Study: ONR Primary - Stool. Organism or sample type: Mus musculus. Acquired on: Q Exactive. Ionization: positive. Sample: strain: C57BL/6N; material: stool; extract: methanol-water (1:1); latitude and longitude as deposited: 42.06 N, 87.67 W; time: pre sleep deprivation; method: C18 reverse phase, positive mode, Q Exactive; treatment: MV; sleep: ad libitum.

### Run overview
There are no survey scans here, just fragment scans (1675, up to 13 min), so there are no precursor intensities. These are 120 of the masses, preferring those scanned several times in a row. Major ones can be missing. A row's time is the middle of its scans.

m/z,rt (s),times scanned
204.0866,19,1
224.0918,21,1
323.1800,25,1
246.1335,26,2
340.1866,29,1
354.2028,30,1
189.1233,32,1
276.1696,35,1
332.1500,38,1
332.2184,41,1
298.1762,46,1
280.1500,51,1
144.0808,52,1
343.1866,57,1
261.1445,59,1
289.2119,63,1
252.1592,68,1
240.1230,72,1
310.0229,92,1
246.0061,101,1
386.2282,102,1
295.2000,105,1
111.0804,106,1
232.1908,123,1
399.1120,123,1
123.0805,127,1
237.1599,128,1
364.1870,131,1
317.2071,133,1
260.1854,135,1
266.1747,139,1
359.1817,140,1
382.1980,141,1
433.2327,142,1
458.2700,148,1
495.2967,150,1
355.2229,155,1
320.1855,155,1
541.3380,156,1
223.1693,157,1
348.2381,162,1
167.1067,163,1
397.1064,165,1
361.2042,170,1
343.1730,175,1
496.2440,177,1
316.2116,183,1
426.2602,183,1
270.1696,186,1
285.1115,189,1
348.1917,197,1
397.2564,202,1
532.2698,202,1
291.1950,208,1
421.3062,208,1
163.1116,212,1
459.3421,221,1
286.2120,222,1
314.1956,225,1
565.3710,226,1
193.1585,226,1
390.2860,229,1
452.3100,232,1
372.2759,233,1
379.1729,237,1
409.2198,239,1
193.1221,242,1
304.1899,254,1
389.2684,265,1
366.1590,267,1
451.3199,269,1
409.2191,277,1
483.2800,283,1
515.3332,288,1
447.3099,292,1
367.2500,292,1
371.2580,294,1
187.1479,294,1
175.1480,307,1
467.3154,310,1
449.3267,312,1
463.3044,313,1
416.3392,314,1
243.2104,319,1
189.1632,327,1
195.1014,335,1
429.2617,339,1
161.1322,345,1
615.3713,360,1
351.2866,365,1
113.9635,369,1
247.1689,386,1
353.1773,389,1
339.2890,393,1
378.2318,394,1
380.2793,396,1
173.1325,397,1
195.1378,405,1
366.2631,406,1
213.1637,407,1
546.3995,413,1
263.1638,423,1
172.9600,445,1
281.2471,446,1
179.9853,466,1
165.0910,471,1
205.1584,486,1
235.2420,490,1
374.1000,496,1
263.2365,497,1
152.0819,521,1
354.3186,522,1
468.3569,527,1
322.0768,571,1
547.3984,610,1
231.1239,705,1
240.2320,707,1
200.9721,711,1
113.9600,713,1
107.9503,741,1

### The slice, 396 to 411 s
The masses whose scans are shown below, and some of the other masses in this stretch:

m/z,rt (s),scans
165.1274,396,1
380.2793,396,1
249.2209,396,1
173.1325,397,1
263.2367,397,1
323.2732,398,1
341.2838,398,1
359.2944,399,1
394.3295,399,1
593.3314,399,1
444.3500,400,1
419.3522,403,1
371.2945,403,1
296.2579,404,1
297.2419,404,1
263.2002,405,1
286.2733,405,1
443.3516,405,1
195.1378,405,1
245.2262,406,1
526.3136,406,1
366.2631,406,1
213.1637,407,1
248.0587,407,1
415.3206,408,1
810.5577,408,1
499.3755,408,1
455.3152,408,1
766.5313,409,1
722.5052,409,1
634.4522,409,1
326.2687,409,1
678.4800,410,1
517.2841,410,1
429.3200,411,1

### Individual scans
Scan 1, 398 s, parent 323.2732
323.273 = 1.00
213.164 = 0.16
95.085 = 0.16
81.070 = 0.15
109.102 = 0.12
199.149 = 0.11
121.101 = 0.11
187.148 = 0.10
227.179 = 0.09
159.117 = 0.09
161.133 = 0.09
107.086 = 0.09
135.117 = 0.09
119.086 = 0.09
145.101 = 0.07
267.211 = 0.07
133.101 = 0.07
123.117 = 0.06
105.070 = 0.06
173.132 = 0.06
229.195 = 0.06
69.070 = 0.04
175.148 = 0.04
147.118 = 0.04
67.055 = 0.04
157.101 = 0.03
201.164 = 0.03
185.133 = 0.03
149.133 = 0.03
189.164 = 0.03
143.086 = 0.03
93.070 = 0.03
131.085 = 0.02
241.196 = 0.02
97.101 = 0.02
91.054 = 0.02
The ion is C24H35+.
Peak assignments: 67.055: C5H7+; 69.070: C5H9+; 81.070: C6H9+; 91.054: C7H7+; 93.070: C7H9+; 95.085: C7H11+; 97.101: C7H13+; 105.070: C8H9+; 107.086: C8H11+; 109.102: C8H13+; 119.086: C9H11+; 121.101: C9H13+; 123.117: C9H15+; 131.085: C10H11+; 133.101: C10H13+; 135.117: C10H15+; 143.086: C11H11+; 145.101: C11H13+; 147.118: C11H15+; 149.133: C11H17+; 157.101: C12H13+; 159.117: C12H15+; 161.133: C12H17+; 173.132: C13H17+; 175.148: C13H19+; 185.133: C14H17+; 187.148: C14H19+; 189.164: C14H21+; 199.149: C15H19+; 201.164: C15H21+; 213.164: C16H21+; 227.179: C17H23+; 229.195: C17H25+; 241.196: C18H25+; 267.211: C20H27+; 323.273: C24H35+ (precursor)

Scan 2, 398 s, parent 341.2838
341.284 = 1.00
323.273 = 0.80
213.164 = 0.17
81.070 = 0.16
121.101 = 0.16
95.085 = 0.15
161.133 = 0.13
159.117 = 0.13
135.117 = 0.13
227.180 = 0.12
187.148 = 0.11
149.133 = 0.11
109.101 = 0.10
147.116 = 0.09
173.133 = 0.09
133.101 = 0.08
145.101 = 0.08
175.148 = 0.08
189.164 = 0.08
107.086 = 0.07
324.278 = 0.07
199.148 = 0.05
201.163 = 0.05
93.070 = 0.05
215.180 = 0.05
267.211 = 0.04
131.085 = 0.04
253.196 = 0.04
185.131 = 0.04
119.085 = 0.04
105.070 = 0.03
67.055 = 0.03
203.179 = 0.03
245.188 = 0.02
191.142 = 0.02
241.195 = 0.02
The ion is C24H37O+. Likely class: Steroids and steroid derivatives.
Possible structures (probability): CC(CCC=O)C1CCC2C3CCC4CC(O)CCC4(C)C3=CCC12C as [M+H-H2O]+, p=4%; CC(=O)CCCC1CCC2C3CC=C4CC(O)CCC4(C)C3CCC12C as [M+H-H2O]+, p=3%; Lithocholic acid, CC(CCC(=O)O)C1CCC2C3CCC4CC(O)CCC4(C)C3CCC12C as [M+H-2H2O]+, p=3%; none of these, p=90%
Peak assignments: 81.070: C6H9+; 93.070: C7H9+; 95.085: C7H11+; 105.070: C8H9+; 107.086: C8H11+; 109.101: C8H13+; 119.085: C9H11+; 121.101: C9H13+; 131.085: C10H11+; 133.101: C10H13+; 135.117: C10H15+; 145.101: C11H13+; 147.116: C11H15+; 149.133: C11H17+; 159.117: C12H15+; 161.133: C12H17+; 173.133: C13H17+; 175.148: C13H19+; 185.131: C14H17+; 187.148: C14H19+; 189.164: C14H21+; 199.148: C15H19+; 201.163: C15H21+; 213.164: C16H21+; 215.180: C16H23+; 227.180: C17H23+; 253.196: C19H25+; 267.211: C20H27+; 323.273: C24H35+; 341.284: C24H37O+ (precursor)

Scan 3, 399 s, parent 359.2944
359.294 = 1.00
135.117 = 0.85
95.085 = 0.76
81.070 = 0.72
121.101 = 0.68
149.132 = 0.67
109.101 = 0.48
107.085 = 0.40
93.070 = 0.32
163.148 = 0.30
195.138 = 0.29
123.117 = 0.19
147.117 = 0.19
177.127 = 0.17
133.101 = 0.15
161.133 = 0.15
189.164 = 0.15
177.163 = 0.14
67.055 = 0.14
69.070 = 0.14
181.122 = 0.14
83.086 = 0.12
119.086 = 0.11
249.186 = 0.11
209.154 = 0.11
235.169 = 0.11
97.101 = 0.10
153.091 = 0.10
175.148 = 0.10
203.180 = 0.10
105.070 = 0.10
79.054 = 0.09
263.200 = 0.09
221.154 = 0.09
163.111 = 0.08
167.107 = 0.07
Putatively Lithocholic acid (C24H40O3, [M+H-H2O]+): CC(CCC(=O)O)C1CCC2C3CCC4CC(O)CCC4(C)C3CCC12C A positional isomer or stereoisomer could give the same spectrum.
Peak assignments: 67.055: C5H7+; 69.070: C5H9+; 79.054: C6H7+; 81.070: C6H9+; 83.086: C6H11+; 93.070: C7H9+; 95.085: C7H11+; 97.101: C7H13+; 105.070: C8H9+; 107.085: C8H11+; 109.101: C8H13+; 119.086: C9H11+; 121.101: C9H13+; 123.117: C9H15+; 133.101: C10H13+; 135.117: C10H15+; 147.117: C11H15+; 149.132: C11H17+; 153.091: C9H13O2+; 161.133: C12H17+; 163.111: C11H15O+; 163.148: C12H19+; 167.107: C10H15O2+; 175.148: C13H19+; 177.127: C12H17O+; 177.163: C13H21+; 181.122: C11H17O2+; 189.164: C14H21+; 195.138: C12H19O2+; 203.180: C15H23+; 209.154: C13H21O2+; 221.154: C14H21O2+; 235.169: C15H23O2+; 249.186: C16H25O2+; 263.200: C17H27O2+; 359.294: C24H39O2+ (precursor)

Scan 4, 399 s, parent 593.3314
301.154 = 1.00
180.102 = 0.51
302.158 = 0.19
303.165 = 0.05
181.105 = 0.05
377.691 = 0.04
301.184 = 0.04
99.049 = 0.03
Ion C33H45N4O6+, likely [M+H]+ of C33H44N4O6; structure open.
Possible structures for C33H44N4O6 [M+H]+ (probability): Urobilinogen, CCC1=C(C)C(Cc2[nH]c(Cc3[nH]c(CC4NC(=O)C(C)=C4CC)c(C)c3CCC(=O)O)c(CCC(=O)O)c2C)NC1=O, p=45%; none of these, p=55%
Peak assignments: 180.102: C10H14NO2+; 301.154: C17H21N2O3+; 303.165: C12H23N4O5+

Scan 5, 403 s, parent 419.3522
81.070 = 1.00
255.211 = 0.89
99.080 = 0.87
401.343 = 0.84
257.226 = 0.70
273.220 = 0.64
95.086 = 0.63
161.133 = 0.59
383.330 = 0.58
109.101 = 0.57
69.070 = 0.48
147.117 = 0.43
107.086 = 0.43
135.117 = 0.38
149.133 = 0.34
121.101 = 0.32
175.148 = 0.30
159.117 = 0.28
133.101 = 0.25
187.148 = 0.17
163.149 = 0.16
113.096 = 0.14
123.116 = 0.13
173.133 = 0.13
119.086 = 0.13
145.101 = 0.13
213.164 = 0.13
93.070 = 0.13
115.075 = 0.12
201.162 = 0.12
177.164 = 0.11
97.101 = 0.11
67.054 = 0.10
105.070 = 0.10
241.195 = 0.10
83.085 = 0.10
The ion is C27H47O3+.
Peak assignments: 67.054: C5H7+; 69.070: C5H9+; 81.070: C6H9+; 83.085: C6H11+; 93.070: C7H9+; 95.086: C7H11+; 97.101: C7H13+; 99.080: C6H11O+; 105.070: C8H9+; 107.086: C8H11+; 109.101: C8H13+; 113.096: C7H13O+; 115.075: C6H11O2+; 119.086: C9H11+; 121.101: C9H13+; 123.116: C9H15+; 133.101: C10H13+; 135.117: C10H15+; 145.101: C11H13+; 147.117: C11H15+; 149.133: C11H17+; 159.117: C12H15+; 161.133: C12H17+; 163.149: C12H19+; 173.133: C13H17+; 175.148: C13H19+; 177.164: C13H21+; 187.148: C14H19+; 213.164: C16H21+; 257.226: C19H29+; 273.220: C19H29O+; 383.330: C27H43O+; 401.343: C27H45O2+

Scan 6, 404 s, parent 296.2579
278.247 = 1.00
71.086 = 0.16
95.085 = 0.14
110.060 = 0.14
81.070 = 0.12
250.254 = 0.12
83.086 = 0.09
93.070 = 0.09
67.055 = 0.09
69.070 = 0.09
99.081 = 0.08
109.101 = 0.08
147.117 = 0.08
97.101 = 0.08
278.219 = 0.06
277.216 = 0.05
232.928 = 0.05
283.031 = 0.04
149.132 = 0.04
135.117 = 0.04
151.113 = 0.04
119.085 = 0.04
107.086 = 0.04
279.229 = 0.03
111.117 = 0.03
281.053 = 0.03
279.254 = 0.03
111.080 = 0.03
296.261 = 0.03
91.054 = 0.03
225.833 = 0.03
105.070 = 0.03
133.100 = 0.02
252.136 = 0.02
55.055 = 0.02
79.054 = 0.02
The ion is C18H34NO2+.
Peak assignments: 67.055: C5H7+; 69.070: C5H9+; 71.086: C5H11+; 81.070: C6H9+; 83.086: C6H11+; 93.070: C7H9+; 95.085: C7H11+; 97.101: C7H13+; 99.081: C6H11O+; 109.101: C8H13+; 110.060: C6H8NO+; 135.117: C10H15+; 147.117: C11H15+; 149.132: C11H17+; 278.247: C18H32NO+; 296.261: C18H34NO2+ (precursor)

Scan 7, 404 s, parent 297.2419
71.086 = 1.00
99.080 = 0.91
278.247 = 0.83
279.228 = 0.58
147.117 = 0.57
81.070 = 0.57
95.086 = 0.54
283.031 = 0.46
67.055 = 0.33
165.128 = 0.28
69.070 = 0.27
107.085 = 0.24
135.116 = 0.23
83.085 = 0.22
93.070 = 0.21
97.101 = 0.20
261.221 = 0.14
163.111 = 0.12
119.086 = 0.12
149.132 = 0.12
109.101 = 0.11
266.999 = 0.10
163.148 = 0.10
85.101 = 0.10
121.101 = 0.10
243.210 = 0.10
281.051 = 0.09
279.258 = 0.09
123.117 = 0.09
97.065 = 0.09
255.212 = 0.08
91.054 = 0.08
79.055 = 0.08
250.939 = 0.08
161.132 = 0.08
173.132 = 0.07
The ion is C18H33O3+.
Peak assignments: 67.055: C5H7+; 69.070: C5H9+; 71.086: C5H11+; 79.055: C6H7+; 81.070: C6H9+; 83.085: C6H11+; 85.101: C6H13+; 91.054: C7H7+; 93.070: C7H9+; 95.086: C7H11+; 97.065: C6H9O+; 97.101: C7H13+; 99.080: C6H11O+; 107.085: C8H11+; 109.101: C8H13+; 119.086: C9H11+; 121.101: C9H13+; 123.117: C9H15+; 135.116: C10H15+; 147.117: C11H15+; 149.132: C11H17+; 161.132: C12H17+; 163.111: C11H15O+; 163.148: C12H19+; 165.128: C11H17O+; 243.210: C18H27+; 261.221: C18H29O+

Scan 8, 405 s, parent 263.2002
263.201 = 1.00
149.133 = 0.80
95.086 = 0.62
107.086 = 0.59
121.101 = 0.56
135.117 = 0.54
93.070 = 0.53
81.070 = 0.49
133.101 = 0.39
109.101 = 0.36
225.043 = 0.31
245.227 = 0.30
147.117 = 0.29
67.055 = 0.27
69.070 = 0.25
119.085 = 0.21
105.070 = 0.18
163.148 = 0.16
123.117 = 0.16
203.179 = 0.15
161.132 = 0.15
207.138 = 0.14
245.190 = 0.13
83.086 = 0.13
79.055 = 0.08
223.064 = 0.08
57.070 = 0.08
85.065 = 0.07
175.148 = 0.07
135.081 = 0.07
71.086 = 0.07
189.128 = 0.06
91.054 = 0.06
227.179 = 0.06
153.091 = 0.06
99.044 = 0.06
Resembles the [M+H]+ spectrum of b-Caryophyllene oxide (C=C1CCC2OC2(C)CCC2C1CC2(C)C, m/z 221.1900); the precursor differs by +C2H2O. That gives C17H26O2 ([M+H]+). Suggests an acetyl group added. The link is tentative.
Peak assignments: 57.070: C4H9+; 67.055: C5H7+; 69.070: C5H9+; 79.055: C6H7+; 81.070: C6H9+; 83.086: C6H11+; 85.065: C5H9O+; 91.054: C7H7+; 93.070: C7H9+; 95.086: C7H11+; 105.070: C8H9+; 107.086: C8H11+; 109.101: C8H13+; 119.085: C9H11+; 121.101: C9H13+; 123.117: C9H15+; 133.101: C10H13+; 135.081: C9H11O+; 135.117: C10H15+; 147.117: C11H15+; 149.133: C11H17+; 153.091: C9H13O2+; 161.132: C12H17+; 163.148: C12H19+; 175.148: C13H19+; 189.128: C13H17O+; 203.179: C15H23+; 207.138: C13H19O2+; 245.190: C17H25O+; 263.201: C17H27O2+ (precursor)

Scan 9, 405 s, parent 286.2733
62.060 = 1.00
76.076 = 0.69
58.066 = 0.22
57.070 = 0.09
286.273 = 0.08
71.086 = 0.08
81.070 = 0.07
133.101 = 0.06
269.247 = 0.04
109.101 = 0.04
Lipid: NAE 15:0 (C17H35NO2, [M+H]+).
Peak assignments: 57.070: C4H9+; 58.066: C3H8N+; 62.060: C2H8NO+; 71.086: C5H11+; 76.076: C3H10NO+; 81.070: C6H9+; 133.101: C10H13+; 269.247: C17H33O2+; 286.273: C17H36NO2+ (precursor)

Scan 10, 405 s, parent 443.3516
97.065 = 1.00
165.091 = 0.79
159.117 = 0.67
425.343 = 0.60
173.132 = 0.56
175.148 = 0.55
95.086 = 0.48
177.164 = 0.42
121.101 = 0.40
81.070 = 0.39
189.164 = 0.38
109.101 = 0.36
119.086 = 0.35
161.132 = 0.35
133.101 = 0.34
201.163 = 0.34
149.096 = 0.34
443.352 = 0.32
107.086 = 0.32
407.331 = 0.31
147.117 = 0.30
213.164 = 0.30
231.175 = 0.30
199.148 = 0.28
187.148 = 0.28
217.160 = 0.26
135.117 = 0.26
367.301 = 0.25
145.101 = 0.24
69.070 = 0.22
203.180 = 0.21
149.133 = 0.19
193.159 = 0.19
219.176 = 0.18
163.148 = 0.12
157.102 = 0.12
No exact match. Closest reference: 22-Hydoxy-2-hopen-1-one, CC(C)(O)C1CCC2(C)C1CCC1(C)C2CCC2C3(C)C(=O)C=CC(C)(C)C3CCC21C ([M+H]+ 441.3727), shifted by +1.9793 (+O -CH2). Likely C29H46O3, observed as [M+H]+. The formula is firmer than the structure.
Peak assignments: 69.070: C5H9+; 81.070: C6H9+; 95.086: C7H11+; 97.065: C6H9O+; 107.086: C8H11+; 109.101: C8H13+; 119.086: C9H11+; 121.101: C9H13+; 133.101: C10H13+; 135.117: C10H15+; 145.101: C11H13+; 147.117: C11H15+; 149.096: C10H13O+; 149.133: C11H17+; 159.117: C12H15+; 161.132: C12H17+; 163.148: C12H19+; 173.132: C13H17+; 175.148: C13H19+; 177.164: C13H21+; 187.148: C14H19+; 189.164: C14H21+; 193.159: C13H21O+; 199.148: C15H19+; 201.163: C15H21+; 203.180: C15H23+; 213.164: C16H21+; 217.160: C15H21O+; 407.331: C29H43O+; 425.343: C29H45O2+; 443.352: C29H47O3+ (precursor)

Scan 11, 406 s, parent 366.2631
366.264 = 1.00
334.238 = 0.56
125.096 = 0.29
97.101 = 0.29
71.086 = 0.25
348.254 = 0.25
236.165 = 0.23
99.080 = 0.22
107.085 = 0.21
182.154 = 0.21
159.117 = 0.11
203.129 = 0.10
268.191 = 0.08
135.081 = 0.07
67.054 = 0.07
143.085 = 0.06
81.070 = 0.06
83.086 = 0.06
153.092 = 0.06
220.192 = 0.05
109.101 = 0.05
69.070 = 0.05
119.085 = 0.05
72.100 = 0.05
The ion is C21H36NO4+.
Peak assignments: 67.054: C5H7+; 69.070: C5H9+; 71.086: C5H11+; 81.070: C6H9+; 83.086: C6H11+; 97.101: C7H13+; 99.080: C6H11O+; 107.085: C8H11+; 109.101: C8H13+; 119.085: C9H11+; 125.096: C8H13O+; 135.081: C9H11O+; 143.085: C11H11+; 159.117: C12H15+; 182.154: C11H20NO+; 203.129: C10H19O4+; 236.165: C14H22NO2+; 268.191: C15H26NO3+; 334.238: C20H32NO3+; 348.254: C21H34NO3+; 366.264: C21H36NO4+ (precursor)

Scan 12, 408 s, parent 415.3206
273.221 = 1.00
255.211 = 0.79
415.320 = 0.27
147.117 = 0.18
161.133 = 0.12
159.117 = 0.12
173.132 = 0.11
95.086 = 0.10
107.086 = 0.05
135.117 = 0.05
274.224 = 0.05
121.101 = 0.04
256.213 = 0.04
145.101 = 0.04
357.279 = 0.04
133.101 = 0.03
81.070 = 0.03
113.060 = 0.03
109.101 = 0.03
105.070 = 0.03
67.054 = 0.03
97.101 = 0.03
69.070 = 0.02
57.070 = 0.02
The ion is C27H43O3+.
Peak assignments: 95.086: C7H11+; 107.086: C8H11+; 121.101: C9H13+; 135.117: C10H15+; 145.101: C11H13+; 147.117: C11H15+; 159.117: C12H15+; 161.133: C12H17+; 173.132: C13H17+; 255.211: C19H27+; 273.221: C19H29O+; 415.320: C27H43O3+ (precursor)

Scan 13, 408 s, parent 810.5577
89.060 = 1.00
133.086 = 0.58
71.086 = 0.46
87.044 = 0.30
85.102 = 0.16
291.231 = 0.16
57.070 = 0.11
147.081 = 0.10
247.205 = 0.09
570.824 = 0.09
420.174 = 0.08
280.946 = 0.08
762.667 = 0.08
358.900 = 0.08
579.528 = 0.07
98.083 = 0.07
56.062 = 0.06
Ion C41H80NO14+, likely [M+NH4]+ of C41H76O14; structure open.
Possible structures for C41H76O14 [M+NH4]+ (probability): CCCCCCCCCc1ccc(OCCOCCOCCOCCOCCOCCOCCOCCOCCOCCOCCOCCOCCO)cc1, p=44%; CCCCCC(C)(CC)c1ccc(OCCOCCOCCOCCOCCOCCOCCOCCOCCOCCOCCOCCOCCO)cc1, p=4%; CCCCCCC(C)(C)c1ccc(OCCOCCOCCOCCOCCOCCOCCOCCOCCOCCOCCOCCOCCO)cc1, p=4%; CCC(C)CCC(CC)c1ccc(OCCOCCOCCOCCOCCOCCOCCOCCOCCOCCOCCOCCOCCO)cc1, p=3%; none of these, p=45%
Peak assignments: 57.070: C4H9+; 71.086: C5H11+; 85.102: C6H13+; 87.044: C4H7O2+; 89.060: C4H9O2+; 133.086: C6H13O3+; 147.081: C10H11O+; 247.205: C17H27O+; 291.231: C19H31O2+

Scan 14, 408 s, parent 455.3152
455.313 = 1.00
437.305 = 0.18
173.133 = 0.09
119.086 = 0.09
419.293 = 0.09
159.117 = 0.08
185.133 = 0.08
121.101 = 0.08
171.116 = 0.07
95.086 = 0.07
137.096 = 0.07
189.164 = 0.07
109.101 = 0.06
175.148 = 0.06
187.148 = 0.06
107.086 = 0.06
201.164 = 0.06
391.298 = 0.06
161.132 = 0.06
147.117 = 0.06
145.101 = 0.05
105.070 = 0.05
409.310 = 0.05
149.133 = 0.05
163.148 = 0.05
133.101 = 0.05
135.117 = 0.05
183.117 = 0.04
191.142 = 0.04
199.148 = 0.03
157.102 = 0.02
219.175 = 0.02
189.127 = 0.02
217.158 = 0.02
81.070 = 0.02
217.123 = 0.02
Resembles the [M+H-H2O]+ spectrum of Asiatic Acid (CC1CCC2(C(=O)O)CCC3(C)C(=CCC4C5(C)CC(O)C(O)C(C)(CO)C5CCC43C)C2C1C, m/z 471.3469); the precursor differs by -CH4. That gives C29H43O4+. Treat the relationship as a lead only.
Peak assignments: 81.070: C6H9+; 95.086: C7H11+; 105.070: C8H9+; 107.086: C8H11+; 109.101: C8H13+; 119.086: C9H11+; 121.101: C9H13+; 133.101: C10H13+; 135.117: C10H15+; 145.101: C11H13+; 147.117: C11H15+; 149.133: C11H17+; 157.102: C12H13+; 159.117: C12H15+; 161.132: C12H17+; 163.148: C12H19+; 171.116: C13H15+; 173.133: C13H17+; 175.148: C13H19+; 183.117: C14H15+; 185.133: C14H17+; 187.148: C14H19+; 189.127: C13H17O+; 189.164: C14H21+; 191.142: C13H19O+; 199.148: C15H19+; 201.164: C15H21+; 219.175: C15H23O+; 391.298: C28H39O+; 409.310: C28H41O2+; 419.293: C29H39O2+; 437.305: C29H41O3+; 455.313: C29H43O4+ (precursor)

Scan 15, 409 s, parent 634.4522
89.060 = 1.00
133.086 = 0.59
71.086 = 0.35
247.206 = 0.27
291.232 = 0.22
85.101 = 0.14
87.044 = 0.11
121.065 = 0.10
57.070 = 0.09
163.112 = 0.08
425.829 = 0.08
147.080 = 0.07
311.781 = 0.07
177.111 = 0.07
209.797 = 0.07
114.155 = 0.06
Formula C33H60O10, ion [M+NH4]+. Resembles Nonoxynol-9 (O(CCOCCOCCOCCO)CCOCCOCCOCCOCCOc1ccc(CCCCCCCCC)cc1) but not peak for peak; possibly an isomer.
Peak assignments: 57.070: C4H9+; 71.086: C5H11+; 85.101: C6H13+; 87.044: C4H7O2+; 89.060: C4H9O2+; 121.065: C8H9O+; 133.086: C6H13O3+; 147.080: C10H11O+; 163.112: C11H15O+; 177.111: C8H17O4+; 247.206: C17H27O+; 291.232: C19H31O2+

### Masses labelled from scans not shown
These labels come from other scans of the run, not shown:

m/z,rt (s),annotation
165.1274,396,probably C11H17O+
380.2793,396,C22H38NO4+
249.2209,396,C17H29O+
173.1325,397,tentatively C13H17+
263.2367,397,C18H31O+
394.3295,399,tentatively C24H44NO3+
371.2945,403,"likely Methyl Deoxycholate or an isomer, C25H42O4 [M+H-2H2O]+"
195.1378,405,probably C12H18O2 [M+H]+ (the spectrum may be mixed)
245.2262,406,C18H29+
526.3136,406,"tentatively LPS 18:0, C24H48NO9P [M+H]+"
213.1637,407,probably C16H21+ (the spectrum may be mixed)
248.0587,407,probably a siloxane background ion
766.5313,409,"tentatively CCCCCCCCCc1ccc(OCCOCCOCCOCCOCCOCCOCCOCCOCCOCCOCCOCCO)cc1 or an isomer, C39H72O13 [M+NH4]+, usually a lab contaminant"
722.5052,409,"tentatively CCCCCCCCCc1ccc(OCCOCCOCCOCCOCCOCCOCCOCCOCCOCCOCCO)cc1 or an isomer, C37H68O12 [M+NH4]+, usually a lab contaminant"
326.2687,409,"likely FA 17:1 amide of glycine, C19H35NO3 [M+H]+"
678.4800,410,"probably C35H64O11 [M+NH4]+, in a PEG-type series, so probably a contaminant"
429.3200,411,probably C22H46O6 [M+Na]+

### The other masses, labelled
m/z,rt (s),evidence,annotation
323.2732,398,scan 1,C24H35+
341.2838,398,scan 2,C24H37O+
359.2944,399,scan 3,"putatively Lithocholic acid, C24H40O3 [M+H-H2O]+"
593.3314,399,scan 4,probably C33H44N4O6 [M+H]+
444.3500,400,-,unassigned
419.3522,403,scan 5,C27H47O3+
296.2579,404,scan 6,C18H34NO2+
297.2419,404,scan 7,C18H33O3+
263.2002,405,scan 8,probably C17H26O2 [M+H]+
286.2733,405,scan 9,"NAE 15:0, C17H35NO2 [M+H]+"
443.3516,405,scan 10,probably C29H46O3 [M+H]+
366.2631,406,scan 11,C21H36NO4+
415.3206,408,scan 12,C27H43O3+
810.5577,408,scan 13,"probably C41H76O14 [M+NH4]+, in a PEG-type series, so probably a contaminant"
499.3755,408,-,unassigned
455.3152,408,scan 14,C29H43O4+
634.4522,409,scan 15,"tentatively Nonoxynol-9 or an isomer, C33H60O10 [M+NH4]+, usually a lab contaminant"
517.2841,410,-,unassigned